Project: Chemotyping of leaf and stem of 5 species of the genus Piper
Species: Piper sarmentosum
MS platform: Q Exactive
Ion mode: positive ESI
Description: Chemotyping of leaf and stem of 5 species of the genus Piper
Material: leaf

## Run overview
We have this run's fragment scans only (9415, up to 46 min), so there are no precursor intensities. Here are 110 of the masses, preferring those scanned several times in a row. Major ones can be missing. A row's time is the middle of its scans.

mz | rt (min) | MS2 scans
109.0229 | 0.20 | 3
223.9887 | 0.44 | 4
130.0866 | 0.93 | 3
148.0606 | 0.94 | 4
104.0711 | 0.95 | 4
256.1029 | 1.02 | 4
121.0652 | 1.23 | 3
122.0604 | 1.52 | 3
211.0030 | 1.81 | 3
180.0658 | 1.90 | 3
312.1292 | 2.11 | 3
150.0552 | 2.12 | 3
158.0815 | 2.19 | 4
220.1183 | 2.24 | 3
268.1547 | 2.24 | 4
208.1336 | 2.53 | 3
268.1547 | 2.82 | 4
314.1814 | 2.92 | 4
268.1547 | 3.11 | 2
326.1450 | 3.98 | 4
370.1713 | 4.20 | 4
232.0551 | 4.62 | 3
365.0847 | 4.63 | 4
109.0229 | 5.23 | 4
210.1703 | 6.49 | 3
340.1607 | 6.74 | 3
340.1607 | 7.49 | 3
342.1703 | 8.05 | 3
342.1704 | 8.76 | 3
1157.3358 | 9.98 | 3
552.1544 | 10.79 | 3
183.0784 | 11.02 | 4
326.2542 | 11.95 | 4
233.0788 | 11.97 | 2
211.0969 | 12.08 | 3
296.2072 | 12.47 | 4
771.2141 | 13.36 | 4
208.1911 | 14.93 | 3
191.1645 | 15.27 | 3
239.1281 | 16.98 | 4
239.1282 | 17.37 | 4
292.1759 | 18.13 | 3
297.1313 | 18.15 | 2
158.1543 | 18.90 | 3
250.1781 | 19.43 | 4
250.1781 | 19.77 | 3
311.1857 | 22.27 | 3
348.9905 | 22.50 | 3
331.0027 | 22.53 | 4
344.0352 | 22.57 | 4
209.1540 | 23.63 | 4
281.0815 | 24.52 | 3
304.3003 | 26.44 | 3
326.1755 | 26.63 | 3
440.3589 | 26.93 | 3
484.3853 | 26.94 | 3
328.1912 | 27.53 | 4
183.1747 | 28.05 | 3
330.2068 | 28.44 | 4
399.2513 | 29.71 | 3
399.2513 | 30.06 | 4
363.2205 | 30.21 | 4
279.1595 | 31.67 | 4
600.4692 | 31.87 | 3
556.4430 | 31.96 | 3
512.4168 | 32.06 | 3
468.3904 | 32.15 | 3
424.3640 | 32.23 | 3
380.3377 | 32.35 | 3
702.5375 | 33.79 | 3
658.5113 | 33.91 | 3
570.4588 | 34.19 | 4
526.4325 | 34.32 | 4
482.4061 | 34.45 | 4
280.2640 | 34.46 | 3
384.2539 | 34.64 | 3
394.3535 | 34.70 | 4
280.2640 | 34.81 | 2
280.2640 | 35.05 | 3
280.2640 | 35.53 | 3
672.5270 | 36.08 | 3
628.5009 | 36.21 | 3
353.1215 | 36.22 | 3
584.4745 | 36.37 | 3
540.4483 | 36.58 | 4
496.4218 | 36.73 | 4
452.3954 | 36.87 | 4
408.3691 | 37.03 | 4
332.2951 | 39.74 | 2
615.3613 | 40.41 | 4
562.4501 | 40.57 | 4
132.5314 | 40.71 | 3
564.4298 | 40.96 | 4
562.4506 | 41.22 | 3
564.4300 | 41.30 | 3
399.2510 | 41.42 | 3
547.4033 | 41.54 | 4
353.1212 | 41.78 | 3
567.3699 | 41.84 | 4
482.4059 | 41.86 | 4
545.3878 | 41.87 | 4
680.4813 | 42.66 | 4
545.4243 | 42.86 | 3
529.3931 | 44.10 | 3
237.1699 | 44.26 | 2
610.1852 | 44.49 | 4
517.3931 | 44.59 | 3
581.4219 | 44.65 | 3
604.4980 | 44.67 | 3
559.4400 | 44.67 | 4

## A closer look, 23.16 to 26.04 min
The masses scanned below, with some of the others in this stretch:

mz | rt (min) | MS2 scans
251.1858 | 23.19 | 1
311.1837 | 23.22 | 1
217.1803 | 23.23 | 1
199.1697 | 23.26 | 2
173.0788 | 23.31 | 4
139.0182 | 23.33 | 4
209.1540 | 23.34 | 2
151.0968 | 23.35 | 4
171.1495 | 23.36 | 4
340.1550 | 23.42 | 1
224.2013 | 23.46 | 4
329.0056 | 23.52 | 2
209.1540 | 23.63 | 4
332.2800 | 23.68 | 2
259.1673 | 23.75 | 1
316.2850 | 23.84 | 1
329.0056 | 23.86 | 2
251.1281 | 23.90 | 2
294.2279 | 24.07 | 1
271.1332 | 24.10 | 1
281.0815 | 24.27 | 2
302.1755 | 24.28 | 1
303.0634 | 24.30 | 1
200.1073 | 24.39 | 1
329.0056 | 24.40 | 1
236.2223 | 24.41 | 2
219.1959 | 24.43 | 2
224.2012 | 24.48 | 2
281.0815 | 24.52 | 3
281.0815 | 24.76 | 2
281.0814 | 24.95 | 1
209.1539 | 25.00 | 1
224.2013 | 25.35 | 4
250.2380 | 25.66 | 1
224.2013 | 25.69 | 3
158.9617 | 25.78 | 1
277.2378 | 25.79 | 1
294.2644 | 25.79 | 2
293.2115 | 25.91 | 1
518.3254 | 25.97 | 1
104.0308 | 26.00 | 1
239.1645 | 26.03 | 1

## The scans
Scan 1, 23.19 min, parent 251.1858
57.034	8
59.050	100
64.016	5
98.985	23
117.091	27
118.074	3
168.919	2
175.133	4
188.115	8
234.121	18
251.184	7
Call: Tentatively Tetrapropylene glycol, CC(O)COC(C)COC(C)COC(C)CO or a related isomer (C12H26O5, [M+H]+). Estimated probability 0.51. Class: Organooxygen compounds.
Candidates for C12H26O5 [M+H]+, with the chance of each:
- Tetrapropylene glycol, CC(O)COC(C)COC(C)COC(C)CO: 0.46
- CC(O)COCC(C)OC(C)COCC(C)O: 0.07
- 1-[2-[2-(2-hydroxypropoxy)propoxy]propoxy]propan-2-ol, CC(O)COCC(C)OCC(C)OCC(C)O: 0.06
- 3-[3-[3-(3-hydroxypropoxy)propoxy]propoxy]propan-1-ol, OCCCOCCCOCCCOCCCO: 0.04
- none of these: 0.37
Annotated peaks:
- 251.184 = C12H27O5+ (precursor)
- 175.133 = C9H19O3+ (loss of C3H8O2)
- 117.091 = C6H13O2+
- 59.050 = C3H7O+
- 57.034 = C3H5O+

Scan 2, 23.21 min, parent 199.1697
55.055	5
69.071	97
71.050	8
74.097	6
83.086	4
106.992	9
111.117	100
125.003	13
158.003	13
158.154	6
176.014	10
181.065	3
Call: Ion C12H23O2+, likely [M+H]+ of C12H22O2; structure open. Estimated probability 0.86.
Annotated peaks:
- 111.117 = C8H15+ (loss of C4H8O2)
- 83.086 = C6H11+
- 71.050 = C4H7O+
- 69.071 = C5H9+
- 55.055 = C4H7+

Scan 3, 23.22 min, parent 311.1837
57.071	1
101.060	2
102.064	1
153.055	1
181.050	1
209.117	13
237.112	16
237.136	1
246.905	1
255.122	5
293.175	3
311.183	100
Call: Ion formula probably C15H28NaO5+. Another ion of the same compound would help confirm this.

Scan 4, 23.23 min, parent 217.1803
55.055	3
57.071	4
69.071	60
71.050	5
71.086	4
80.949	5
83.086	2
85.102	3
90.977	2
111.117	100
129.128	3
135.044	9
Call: Ion C12H25O3+, likely [M+H]+ of C12H24O3; structure open. Estimated probability 0.94.
Candidates for C12H24O3 [M+H]+, with the chance of each:
- CC(C)C(=O)OCC(C)(C)C(O)C(C)C: 0.19
- (1-hydroxy-2,2,4-trimethylpentan-3-yl) 2-methylpropanoate, CC(C)C(=O)OC(C(C)C)C(C)(C)CO: 0.05
- none of these: 0.76
Annotated peaks:
- 111.117 = C8H15+
- 71.086 = C5H11+
- 71.050 = C4H7O+
- 69.071 = C5H9+

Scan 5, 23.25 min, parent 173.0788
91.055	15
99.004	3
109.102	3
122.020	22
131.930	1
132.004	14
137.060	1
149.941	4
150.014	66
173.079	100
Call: The ion is C6H14NaO4+. Another ion of the same compound would help confirm this. Some main peaks are unassigned, so the spectrum may be mixed.

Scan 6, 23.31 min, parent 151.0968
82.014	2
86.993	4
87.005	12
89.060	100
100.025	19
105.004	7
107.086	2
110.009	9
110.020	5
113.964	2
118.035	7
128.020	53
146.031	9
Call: [M+H]+ of C6H14O4, probably Triethylene glycol, OCCOCCOCCO. Estimated probability 0.80.
Candidates for C6H14O4 [M+H]+, with the chance of each:
- Triethylene glycol, OCCOCCOCCO: 0.80
- none of these: 0.20
Annotated peaks:
- 89.060 = C4H9O2+ (piece *CCOCCO)

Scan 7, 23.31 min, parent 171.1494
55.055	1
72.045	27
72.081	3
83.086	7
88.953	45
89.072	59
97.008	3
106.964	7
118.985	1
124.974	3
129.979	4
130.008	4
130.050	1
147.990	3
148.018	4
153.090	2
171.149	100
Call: Tentatively 3-Cyclohexyl-1,1-dimethylurea, CN(C)C(=O)NC1CCCCC1 (C9H18N2O, [M+H]+). Estimated probability 0.52.
Candidates for C9H18N2O [M+H]+, with the chance of each:
- 3-Cyclohexyl-1,1-dimethylurea, CN(C)C(=O)NC1CCCCC1: 0.52
- none of these: 0.48
Annotated peaks:
- 171.149 = C9H19N2O+ (precursor)
- 89.072 = C3H9N2O+ (loss of C6H10)
- 83.086 = C6H11+ (loss of C3H8N2O)
- 72.081 = C4H10N+ (loss of C5H9NO)
- 72.045 = C3H6NO+ (loss of C6H13N)

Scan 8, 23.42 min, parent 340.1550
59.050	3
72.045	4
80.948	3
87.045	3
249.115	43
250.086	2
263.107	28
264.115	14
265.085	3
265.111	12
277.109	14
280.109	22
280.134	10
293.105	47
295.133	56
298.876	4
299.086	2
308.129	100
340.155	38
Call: The ion is C20H22NO4+. Estimated probability 1.00.
Annotated peaks:
- 340.155 = C20H22NO4+ (precursor)
- 308.129 = C19H18NO3+ (loss of CH4O)
- 295.133 = C19H19O3+ (loss of CH3NO)
- 293.105 = C18H15NO3+•
- 280.134 = C18H18NO2+ (loss of C2H4O2)
- 280.109 = C18H16O3+•
- 265.111 = C17H15NO2+•
- 264.115 = C18H16O2+•
- 263.107 = C18H15O2+ (loss of C2H7NO2)
- 249.115 = C17H15NO+•

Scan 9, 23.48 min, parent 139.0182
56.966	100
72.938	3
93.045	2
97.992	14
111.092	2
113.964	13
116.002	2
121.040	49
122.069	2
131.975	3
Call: Reads as calcium adduct ion (CaC4H7N2O+). Estimated probability 0.92.

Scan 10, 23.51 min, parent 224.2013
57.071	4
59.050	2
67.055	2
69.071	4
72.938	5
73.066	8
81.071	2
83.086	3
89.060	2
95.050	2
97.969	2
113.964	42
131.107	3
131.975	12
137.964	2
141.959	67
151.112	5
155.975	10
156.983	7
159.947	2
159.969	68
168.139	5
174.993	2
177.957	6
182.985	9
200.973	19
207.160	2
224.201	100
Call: The ion is C14H26NO+. Some main peaks are unassigned, so the spectrum may be mixed.

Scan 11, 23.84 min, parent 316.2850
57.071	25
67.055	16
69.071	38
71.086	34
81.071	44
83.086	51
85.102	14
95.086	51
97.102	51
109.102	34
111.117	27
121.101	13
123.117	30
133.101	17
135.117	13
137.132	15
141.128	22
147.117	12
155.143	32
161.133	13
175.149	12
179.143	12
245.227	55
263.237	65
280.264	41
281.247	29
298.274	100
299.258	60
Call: The ion is C18H38NO3+. Estimated probability 1.00.
Annotated peaks:
- 299.258 = C18H35O3+ (loss of NH3)
- 298.274 = C18H36NO2+ (loss of H2O)
- 281.247 = C18H33O2+ (loss of H2O + NH3)
- 280.264 = C18H34NO+ (loss of 2 H2O)
- 263.237 = C18H31O+ (loss of 2 H2O + NH3)
- 245.227 = C18H29+
- 161.133 = C12H17+
- 155.143 = C10H19O+
- 147.117 = C11H15+
- 141.128 = C9H17O+
- 137.132 = C10H17+
- 135.117 = C10H15+
- 133.101 = C10H13+
- 123.117 = C9H15+
- 121.101 = C9H13+
- 111.117 = C8H15+
- 109.102 = C8H13+
- 97.102 = C7H13+
- 95.086 = C7H11+
- 85.102 = C6H13+
- 83.086 = C6H11+
- 81.071 = C6H9+
- 71.086 = C5H11+
- 69.071 = C5H9+
- 67.055 = C5H7+
- 57.071 = C4H9+

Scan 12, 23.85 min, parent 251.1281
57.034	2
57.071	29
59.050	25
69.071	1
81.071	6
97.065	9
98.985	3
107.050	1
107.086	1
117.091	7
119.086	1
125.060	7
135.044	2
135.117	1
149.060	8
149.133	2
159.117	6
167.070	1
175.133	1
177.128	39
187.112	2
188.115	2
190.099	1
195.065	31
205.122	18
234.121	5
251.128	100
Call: Ion C14H19O4+, likely [M+H]+ of C14H18O4; structure open. Estimated probability 0.98.
Candidates for C14H18O4 [M+H]+, with the chance of each:
- 3,6-ditert-butylfuro[3,2-b]furan-2,5-dione, CC(C)(C)C1=C2OC(=O)C(C(C)(C)C)=C2OC1=O: 0.23
- 1,4-ditert-butylfuro[3,4-c]furan-3,6-dione, CC(C)(C)C1=C2C(=O)OC(C(C)(C)C)=C2C(=O)O1: 0.09
- none of these: 0.68
Annotated peaks:
- 251.128 = C14H19O4+ (precursor)
- 205.122 = C13H17O2+ (loss of CH2O2)
- 195.065 = C10H11O4+ (loss of C4H8)
- 187.112 = C13H15O+ (loss of CH2O2 + H2O)
- 177.128 = C12H17O+ (loss of C2H2O3)
- 159.117 = C12H15+ (loss of C2H4O4)
- 149.133 = C11H17+
- 149.060 = C9H9O2+
- 135.044 = C8H7O2+
- 125.060 = C7H9O2+
- 117.091 = C6H13O2+
- 97.065 = C6H9O+
- 81.071 = C6H9+
- 59.050 = C3H7O+
- 57.071 = C4H9+
- 57.034 = C3H5O+

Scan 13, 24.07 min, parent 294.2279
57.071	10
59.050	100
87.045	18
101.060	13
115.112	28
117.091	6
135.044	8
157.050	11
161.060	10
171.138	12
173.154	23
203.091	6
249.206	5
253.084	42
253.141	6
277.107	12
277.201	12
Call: Ion C14H32NO5+, likely [M+NH4]+ of C14H28O5; structure open. Estimated probability 0.92.
Annotated peaks:
- 277.201 = C14H29O5+ (loss of NH3)
- 249.206 = C13H29O4+ (loss of CH3NO)
- 173.154 = C10H21O2+
- 117.091 = C6H13O2+
- 115.112 = C7H15O+
- 101.060 = C5H9O2+
- 87.045 = C4H7O2+
- 59.050 = C3H7O+
- 57.071 = C4H9+

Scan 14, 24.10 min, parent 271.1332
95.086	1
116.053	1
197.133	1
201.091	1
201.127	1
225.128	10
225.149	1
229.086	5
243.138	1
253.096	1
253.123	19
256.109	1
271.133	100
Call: Ion C17H19O3+, likely [M+H]+ of C17H18O3; structure open. Estimated probability 0.87.
Candidates for C17H18O3 [M+H]+, with the chance of each:
- Neocryptotanshinone II, CC1=C(O)C(=O)c2c(ccc3c2CCCC3(C)C)C1=O: 0.09
- CC1=C(O)C(=O)c2ccc3c(c2C1=O)CCCC3(C)C: 0.06
- none of these: 0.85
Annotated peaks:
- 271.133 = C17H19O3+ (precursor)
- 253.123 = C17H17O2+ (loss of H2O)
- 243.138 = C16H19O2+ (loss of CO)
- 229.086 = C14H13O3+ (loss of C3H6)
- 225.128 = C16H17O+ (loss of CH2O2)

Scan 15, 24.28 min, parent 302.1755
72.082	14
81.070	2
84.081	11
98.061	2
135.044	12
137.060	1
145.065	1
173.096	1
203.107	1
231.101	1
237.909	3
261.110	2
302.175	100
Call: Ion C18H24NO3+, likely [M+H]+ of C18H23NO3; structure open. Estimated probability 0.97. Class: Benzodioxoles.
Candidates for C18H23NO3 [M+H]+, with the chance of each:
- Piperamide-C7:1, O=C(CCCCC=Cc1ccc2c(c1)OCO2)N1CCCC1: 0.50
- none of these: 0.50
Annotated peaks:
- 302.175 = C18H24NO3+ (precursor)
- 203.107 = C13H15O2+ (loss of C5H9NO)
- 173.096 = C12H13O+
- 145.065 = C10H9O+
- 137.060 = C8H9O2+
- 135.044 = C8H7O2+
- 98.061 = C5H8NO+
- 84.081 = C5H10N+
- 81.070 = C6H9+
- 72.082 = C4H10N+

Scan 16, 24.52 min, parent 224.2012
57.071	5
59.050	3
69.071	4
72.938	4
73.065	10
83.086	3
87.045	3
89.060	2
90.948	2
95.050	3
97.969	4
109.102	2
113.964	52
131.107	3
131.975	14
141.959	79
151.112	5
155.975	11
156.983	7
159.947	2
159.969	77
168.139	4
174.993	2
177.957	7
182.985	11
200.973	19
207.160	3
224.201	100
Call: The ion is C14H26NO+. Some main peaks are unassigned, so the spectrum may be mixed.

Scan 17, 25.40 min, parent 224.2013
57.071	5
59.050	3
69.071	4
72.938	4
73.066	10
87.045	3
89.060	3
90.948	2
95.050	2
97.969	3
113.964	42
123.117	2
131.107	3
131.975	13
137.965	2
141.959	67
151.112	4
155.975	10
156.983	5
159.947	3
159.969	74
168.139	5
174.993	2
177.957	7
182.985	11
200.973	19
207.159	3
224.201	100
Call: The ion is C14H26NO+. Some main peaks are unassigned, so the spectrum may be mixed.

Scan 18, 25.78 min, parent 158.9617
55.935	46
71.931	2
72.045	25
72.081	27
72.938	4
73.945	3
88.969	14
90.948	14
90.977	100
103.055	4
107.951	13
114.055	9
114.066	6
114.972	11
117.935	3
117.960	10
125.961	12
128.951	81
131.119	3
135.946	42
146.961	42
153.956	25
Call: Reads as salt cluster ion. Estimated probability 0.80.

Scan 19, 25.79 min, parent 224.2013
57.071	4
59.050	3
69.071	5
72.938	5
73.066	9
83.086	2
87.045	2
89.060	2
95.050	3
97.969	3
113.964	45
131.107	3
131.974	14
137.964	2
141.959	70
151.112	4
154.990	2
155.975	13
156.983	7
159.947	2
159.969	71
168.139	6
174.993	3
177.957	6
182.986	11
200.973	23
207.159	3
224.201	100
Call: Reads as inorganic or metal-containing ion. Estimated probability 0.80.

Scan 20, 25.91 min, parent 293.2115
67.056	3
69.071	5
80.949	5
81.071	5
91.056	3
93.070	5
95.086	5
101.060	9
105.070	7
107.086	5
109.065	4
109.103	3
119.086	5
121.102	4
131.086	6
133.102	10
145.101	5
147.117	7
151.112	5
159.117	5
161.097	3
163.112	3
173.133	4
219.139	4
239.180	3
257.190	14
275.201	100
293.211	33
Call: The ion is C18H29O3+. Estimated probability 1.00.
Annotated peaks:
- 293.211 = C18H29O3+ (precursor)
- 275.201 = C18H27O2+ (loss of H2O)
- 257.190 = C18H25O+ (loss of 2 H2O)
- 219.139 = C14H19O2+ (loss of C4H10O)
- 159.117 = C12H15+
- 151.112 = C10H15O+
- 147.117 = C11H15+
- 145.101 = C11H13+
- 133.102 = C10H13+
- 131.086 = C10H11+
- 119.086 = C9H11+
- 107.086 = C8H11+
- 105.070 = C8H9+
- 101.060 = C5H9O2+
- 95.086 = C7H11+
- 93.070 = C7H9+

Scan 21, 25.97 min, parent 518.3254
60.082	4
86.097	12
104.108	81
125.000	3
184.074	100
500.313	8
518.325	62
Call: LPC 18:3, C26H48NO7P, [M+H]+; lysophosphatidylcholine by its class-specific fragments. Double-bond position and branching are not determined.
Annotated peaks:
- 518.325 = C26H49NO7P+ (precursor)
- 500.313 = C26H47NO6P+ (loss of H2O)
- 184.074 = C5H15NO4P+
- 104.108 = C5H14NO+
- 86.097 = C5H12N+

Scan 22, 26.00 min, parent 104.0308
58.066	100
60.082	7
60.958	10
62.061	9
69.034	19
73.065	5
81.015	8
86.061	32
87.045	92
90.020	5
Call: No annotation.

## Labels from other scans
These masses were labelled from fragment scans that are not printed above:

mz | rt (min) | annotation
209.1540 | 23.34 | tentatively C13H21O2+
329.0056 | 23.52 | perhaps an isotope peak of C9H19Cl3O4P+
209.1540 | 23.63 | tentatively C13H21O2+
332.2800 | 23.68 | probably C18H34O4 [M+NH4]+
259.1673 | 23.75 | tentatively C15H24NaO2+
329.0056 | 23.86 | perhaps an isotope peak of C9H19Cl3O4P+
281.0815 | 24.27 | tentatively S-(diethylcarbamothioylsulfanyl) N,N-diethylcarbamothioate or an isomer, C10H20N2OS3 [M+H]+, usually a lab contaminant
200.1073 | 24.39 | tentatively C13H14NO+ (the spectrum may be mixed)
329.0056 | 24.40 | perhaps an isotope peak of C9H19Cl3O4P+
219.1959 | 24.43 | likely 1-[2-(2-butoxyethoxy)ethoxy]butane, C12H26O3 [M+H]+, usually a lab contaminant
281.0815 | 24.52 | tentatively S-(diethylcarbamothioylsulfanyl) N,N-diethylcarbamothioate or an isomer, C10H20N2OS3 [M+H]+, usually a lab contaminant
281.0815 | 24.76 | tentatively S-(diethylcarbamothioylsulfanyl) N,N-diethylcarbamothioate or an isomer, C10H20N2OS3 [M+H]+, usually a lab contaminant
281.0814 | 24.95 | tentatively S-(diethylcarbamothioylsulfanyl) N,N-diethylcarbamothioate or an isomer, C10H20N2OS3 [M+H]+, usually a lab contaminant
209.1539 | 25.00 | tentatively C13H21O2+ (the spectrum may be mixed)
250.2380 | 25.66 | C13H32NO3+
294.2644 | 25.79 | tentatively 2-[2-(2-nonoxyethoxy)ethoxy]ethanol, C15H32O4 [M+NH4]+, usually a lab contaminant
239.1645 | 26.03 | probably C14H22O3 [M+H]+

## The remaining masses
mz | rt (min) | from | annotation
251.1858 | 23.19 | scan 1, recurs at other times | tentatively Tetrapropylene glycol or an isomer, C12H26O5 [M+H]+, usually a lab contaminant (perhaps background, or a peak's tail)
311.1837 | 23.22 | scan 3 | tentatively C15H28NaO5+
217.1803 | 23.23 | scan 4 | probably C12H24O3 [M+H]+
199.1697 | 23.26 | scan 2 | probably C12H22O2 [M+H]+
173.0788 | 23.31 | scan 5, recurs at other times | probably C6H14NaO4+ (the spectrum may be mixed) (perhaps background, or a peak's tail)
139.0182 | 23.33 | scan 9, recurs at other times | probably a calcium adduct ion (perhaps background, or a peak's tail)
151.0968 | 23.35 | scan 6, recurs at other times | likely Triethylene glycol, C6H14O4 [M+H]+, usually a lab contaminant (perhaps background, or a peak's tail)
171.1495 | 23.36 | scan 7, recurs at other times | tentatively 3-Cyclohexyl-1,1-dimethylurea, C9H18N2O [M+H]+ (perhaps background, or a peak's tail)
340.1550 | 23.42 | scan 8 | C20H22NO4+
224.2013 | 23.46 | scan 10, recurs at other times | probably C14H26NO+ (the spectrum may be mixed) (perhaps background, or a peak's tail)
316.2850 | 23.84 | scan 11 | C18H38NO3+
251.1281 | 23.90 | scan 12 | probably C14H18O4 [M+H]+
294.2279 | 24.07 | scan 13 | probably C14H28O5 [M+NH4]+
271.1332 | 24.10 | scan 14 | probably C17H18O3 [M+H]+
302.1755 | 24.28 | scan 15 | probably C18H23NO3 [M+H]+
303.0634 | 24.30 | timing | probably [M+Na]+ of the molecule that gives 281.0815 (C10H20N2OS3), usually a lab contaminant
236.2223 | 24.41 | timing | probably [M+NH4]+ of the molecule that gives 219.1959 (likely 1-[2-(2-butoxyethoxy)ethoxy]butane), usually a lab contaminant
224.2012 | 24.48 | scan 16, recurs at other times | probably C14H26NO+ (the spectrum may be mixed) (perhaps background, or a peak's tail)
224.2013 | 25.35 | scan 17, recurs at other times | probably C14H26NO+ (the spectrum may be mixed) (perhaps background, or a peak's tail)
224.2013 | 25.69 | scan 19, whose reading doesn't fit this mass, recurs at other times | not assigned (perhaps background, or a peak's tail)
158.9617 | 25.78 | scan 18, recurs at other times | probably a salt cluster ion (perhaps background, or a peak's tail)
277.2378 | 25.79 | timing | probably [M+H]+ of the molecule that gives 294.2644 (tentatively 2-[2-(2-nonoxyethoxy)ethoxy]ethanol), usually a lab contaminant
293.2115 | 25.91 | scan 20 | C18H29O3+
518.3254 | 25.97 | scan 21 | LPC 18:3, C26H48NO7P [M+H]+
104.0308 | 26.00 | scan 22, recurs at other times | not assigned (perhaps background, or a peak's tail)

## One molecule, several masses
- At 24.27 min, 2 masses probably come from one molecule, tentatively S-(diethylcarbamothioylsulfanyl) N,N-diethylcarbamothioate or an isomer (C10H20N2OS3), usually a lab contaminant: 281.0815 [M+H]+ and 303.0634 [M+Na]+.
- At 24.43 min, 2 masses probably come from one molecule, likely 1-[2-(2-butoxyethoxy)ethoxy]butane (C12H26O3), usually a lab contaminant: 219.1959 [M+H]+ and 236.2223 [M+NH4]+.
- At 25.79 min, 2 masses probably come from one molecule, tentatively 2-[2-(2-nonoxyethoxy)ethoxy]ethanol (C15H32O4), usually a lab contaminant: 294.2644 [M+NH4]+ and 277.2378 [M+H]+.